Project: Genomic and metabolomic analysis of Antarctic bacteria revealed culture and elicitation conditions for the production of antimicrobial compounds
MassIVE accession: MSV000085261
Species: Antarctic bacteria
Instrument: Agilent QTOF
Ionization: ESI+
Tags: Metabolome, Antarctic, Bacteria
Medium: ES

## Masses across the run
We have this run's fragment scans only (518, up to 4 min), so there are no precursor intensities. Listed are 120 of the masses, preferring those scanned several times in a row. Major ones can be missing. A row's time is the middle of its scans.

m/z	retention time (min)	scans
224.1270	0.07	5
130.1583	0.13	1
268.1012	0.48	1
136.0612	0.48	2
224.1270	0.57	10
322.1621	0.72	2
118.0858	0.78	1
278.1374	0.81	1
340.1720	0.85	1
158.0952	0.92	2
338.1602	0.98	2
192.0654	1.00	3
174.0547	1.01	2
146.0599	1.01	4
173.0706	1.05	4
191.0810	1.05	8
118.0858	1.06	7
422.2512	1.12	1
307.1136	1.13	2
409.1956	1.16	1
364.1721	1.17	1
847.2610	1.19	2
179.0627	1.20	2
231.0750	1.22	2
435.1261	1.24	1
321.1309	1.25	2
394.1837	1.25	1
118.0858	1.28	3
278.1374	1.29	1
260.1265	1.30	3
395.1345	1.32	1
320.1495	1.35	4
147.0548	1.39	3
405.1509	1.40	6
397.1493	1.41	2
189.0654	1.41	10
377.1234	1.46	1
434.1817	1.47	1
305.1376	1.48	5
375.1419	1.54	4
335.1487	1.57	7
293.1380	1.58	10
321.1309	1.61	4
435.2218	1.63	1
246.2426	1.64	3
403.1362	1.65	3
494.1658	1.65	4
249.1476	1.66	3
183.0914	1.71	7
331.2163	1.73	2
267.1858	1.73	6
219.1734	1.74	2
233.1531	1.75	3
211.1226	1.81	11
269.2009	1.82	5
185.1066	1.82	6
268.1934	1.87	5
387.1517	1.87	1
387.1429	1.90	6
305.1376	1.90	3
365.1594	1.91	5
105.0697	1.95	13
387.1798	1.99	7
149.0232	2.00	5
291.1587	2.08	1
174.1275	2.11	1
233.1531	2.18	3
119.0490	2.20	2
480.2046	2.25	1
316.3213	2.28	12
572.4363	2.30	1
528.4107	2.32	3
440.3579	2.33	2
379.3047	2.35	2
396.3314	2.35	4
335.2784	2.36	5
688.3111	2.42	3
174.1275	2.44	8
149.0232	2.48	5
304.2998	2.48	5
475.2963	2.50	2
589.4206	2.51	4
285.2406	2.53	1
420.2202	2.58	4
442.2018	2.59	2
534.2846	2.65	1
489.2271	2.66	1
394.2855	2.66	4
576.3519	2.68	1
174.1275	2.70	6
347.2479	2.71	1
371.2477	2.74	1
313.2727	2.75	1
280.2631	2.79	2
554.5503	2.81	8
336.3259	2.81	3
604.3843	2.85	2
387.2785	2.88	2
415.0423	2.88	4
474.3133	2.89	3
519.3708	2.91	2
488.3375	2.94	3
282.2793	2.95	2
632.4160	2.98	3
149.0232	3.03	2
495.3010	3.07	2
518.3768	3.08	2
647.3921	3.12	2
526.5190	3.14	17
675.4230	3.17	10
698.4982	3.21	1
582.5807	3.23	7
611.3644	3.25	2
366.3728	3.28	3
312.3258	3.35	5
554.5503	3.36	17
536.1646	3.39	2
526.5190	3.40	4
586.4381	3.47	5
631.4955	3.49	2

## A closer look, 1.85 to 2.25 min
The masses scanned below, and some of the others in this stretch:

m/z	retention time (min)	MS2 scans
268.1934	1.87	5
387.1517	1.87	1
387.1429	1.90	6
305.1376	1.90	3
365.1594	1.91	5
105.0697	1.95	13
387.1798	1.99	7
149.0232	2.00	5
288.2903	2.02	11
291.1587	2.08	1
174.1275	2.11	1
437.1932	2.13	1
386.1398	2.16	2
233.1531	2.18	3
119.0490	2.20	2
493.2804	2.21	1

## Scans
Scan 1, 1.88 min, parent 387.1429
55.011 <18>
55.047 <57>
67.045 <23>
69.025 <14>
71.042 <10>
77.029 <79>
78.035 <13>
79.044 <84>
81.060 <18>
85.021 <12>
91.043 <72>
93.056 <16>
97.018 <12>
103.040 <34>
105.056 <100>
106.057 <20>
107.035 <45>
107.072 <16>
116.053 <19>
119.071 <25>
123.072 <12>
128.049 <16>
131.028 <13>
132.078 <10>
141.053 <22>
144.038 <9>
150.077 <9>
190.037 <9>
Tentative composition C19H24NaO7+. Another ion of the same compound would help confirm this. Much of the strong signal is not assigned to this ion.

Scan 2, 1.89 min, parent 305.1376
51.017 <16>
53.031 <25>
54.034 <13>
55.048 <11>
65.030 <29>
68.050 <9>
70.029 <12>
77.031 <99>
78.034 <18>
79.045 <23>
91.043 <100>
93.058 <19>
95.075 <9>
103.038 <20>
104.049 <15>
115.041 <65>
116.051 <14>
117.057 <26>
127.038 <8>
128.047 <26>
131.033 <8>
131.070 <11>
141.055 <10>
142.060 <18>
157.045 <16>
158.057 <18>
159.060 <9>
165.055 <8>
The ion is C17H21O5+. A better scan would help confirm this. Much of the strong signal is not assigned to this ion.

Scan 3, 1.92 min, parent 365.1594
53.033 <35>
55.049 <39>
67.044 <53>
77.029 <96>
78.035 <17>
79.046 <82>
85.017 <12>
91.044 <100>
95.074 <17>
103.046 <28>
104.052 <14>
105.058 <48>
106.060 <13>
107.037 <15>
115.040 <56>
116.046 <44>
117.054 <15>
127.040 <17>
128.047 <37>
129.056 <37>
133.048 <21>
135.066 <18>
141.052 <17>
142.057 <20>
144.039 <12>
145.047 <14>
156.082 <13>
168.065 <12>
Tentative composition C19H25O7+. A better scan would help confirm this. Much of the strong signal is not assigned to this ion.

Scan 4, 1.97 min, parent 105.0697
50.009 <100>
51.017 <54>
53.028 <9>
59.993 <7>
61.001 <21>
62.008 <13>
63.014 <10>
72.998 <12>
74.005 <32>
The ion is C8H9+. Much of the strong signal is not assigned to this ion.

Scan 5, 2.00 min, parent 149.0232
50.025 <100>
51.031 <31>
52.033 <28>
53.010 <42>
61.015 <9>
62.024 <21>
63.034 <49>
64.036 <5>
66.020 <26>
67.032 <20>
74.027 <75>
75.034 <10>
Tentative composition C8H5O3+. Much of the strong signal is not assigned to this ion.

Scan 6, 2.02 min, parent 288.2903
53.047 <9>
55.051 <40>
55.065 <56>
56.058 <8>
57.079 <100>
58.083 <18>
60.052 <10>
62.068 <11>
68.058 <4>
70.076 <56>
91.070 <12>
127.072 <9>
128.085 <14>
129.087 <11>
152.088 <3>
The ion is C17H38NO2+. A better scan would help confirm this. Much of the strong signal is not assigned to this ion.

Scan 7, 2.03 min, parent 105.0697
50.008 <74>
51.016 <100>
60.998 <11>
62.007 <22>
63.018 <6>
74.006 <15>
The ion is C8H9+. Much of the strong signal is not assigned to this ion.

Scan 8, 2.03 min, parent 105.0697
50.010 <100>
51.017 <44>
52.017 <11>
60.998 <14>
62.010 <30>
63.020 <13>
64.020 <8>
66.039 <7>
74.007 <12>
The ion is C8H9+. Much of the strong signal is not assigned to this ion.

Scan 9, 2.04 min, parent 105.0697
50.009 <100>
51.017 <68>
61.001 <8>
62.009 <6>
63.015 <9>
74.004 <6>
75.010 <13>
The ion is C8H9+. Much of the strong signal is not assigned to this ion.

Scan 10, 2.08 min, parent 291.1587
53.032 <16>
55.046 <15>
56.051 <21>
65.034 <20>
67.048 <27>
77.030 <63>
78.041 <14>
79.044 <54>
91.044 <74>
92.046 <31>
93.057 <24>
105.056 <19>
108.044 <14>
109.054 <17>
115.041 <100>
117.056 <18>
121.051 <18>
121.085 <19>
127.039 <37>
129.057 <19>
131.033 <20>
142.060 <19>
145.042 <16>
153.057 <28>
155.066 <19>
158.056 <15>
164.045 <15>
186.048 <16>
Tentative composition C17H23O4+. A better scan would help confirm this. Much of the strong signal is not assigned to this ion.

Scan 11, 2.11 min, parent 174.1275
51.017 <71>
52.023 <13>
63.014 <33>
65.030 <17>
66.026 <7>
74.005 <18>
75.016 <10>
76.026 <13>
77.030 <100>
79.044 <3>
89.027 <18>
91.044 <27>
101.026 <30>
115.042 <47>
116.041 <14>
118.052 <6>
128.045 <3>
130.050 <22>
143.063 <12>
Tentative composition C12H16N+. Much of the strong signal is not assigned to this ion.

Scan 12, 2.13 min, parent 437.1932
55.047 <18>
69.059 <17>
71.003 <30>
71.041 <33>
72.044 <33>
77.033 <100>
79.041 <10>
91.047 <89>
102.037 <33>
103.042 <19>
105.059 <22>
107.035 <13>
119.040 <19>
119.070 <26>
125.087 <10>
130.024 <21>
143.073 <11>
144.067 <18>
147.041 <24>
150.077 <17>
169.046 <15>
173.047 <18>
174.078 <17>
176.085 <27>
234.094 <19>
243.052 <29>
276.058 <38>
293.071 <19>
Tentative composition C24H30NaO6+. A better scan would help confirm this. Much of the strong signal is not assigned to this ion.

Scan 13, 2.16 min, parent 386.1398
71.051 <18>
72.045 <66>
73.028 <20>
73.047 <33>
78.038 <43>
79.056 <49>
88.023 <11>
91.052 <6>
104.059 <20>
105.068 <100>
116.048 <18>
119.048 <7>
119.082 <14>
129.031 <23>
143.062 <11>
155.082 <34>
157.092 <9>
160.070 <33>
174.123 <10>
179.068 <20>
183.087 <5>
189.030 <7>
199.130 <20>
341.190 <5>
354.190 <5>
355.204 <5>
Small ions: 73.028 C3H5O2+, 72.045 C3H6NO+.

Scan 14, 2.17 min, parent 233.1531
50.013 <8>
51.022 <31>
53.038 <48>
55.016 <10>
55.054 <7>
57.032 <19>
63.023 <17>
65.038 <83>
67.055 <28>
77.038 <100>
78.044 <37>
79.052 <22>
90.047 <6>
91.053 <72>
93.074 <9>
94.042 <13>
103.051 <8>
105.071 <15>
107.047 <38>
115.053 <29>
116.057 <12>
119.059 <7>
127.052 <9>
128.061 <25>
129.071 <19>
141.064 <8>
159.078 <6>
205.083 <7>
C15H21O2+; most likely C15H20O2 as [M+H]+. No structure assigned. Estimated probability 0.93.
Peak assignments: 51.022 C4H3+; 53.038 C4H5+; 55.054 C4H7+; 57.032 C3H5O+; 63.023 C5H3+; 65.038 C5H5+; 67.055 C5H7+; 77.038 C6H5+; 79.052 C6H7+; 91.053 C7H7+; 115.053 C9H7+

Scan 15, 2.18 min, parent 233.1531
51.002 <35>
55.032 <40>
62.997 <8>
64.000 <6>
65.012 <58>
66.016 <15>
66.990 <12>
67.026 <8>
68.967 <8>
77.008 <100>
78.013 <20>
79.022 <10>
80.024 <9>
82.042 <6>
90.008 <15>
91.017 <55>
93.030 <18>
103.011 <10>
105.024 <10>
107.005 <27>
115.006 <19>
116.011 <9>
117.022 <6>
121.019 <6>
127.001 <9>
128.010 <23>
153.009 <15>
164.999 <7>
The ion is C15H21O2+. A better scan would help confirm this. Much of the strong signal is not assigned to this ion.

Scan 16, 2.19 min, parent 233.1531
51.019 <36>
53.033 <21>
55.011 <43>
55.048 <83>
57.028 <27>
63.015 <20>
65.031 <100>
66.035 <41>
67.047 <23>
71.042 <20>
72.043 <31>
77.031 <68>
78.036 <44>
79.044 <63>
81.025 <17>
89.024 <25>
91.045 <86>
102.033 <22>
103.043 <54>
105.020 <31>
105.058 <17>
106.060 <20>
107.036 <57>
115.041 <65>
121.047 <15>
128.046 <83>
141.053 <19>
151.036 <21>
The ion is C15H21O2+. A better scan would help confirm this. Much of the strong signal is not assigned to this ion.

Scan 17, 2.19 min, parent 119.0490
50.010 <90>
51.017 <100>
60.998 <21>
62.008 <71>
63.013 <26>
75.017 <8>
C8H7O+; most likely C8H6O as [M+H]+. No structure assigned. Much of the strong signal is not assigned to this ion.

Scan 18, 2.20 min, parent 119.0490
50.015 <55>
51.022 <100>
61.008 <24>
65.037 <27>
C8H7O+; most likely C8H6O as [M+H]+. No structure assigned. Estimated probability 0.90.
Ranked candidates for C8H6O [M+H]+: 1-but-1-en-3-ynoxybut-1-en-3-yne, C#CC=COC=CC#C: 7%; 1-ethenoxycyclohexa-1,3-dien-5-yne, C=COc1c#cccc1: 4%; other: 89%
Peak assignments: 51.022 C4H3+; 65.037 C5H5+

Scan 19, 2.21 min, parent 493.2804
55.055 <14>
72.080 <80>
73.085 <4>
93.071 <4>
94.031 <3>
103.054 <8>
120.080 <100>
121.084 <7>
Small ions: 103.054 C8H7+, 72.080 C4H10N+, 55.055 C4H7+.

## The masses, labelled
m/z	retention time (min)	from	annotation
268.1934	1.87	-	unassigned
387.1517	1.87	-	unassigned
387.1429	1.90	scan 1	tentatively C19H24NaO7+ (the spectrum may be mixed)
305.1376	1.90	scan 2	probably C17H21O5+ (the spectrum may be mixed)
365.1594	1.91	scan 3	tentatively C19H25O7+ (the spectrum may be mixed)
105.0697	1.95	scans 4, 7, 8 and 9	probably C8H9+ (the spectrum may be mixed)
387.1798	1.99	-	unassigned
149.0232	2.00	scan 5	tentatively C8H5O3+ (the spectrum may be mixed)
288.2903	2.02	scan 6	probably C17H38NO2+ (the spectrum may be mixed)
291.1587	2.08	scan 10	tentatively C17H23O4+ (the spectrum may be mixed)
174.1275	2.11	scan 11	tentatively C12H16N+ (the spectrum may be mixed)
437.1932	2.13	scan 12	tentatively C24H30NaO6+ (the spectrum may be mixed)
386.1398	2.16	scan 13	unassigned
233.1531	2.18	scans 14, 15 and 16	probably C15H20O2 [M+H]+
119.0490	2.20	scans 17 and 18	probably C8H6O [M+H]+ (the spectrum may be mixed)
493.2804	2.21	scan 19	unassigned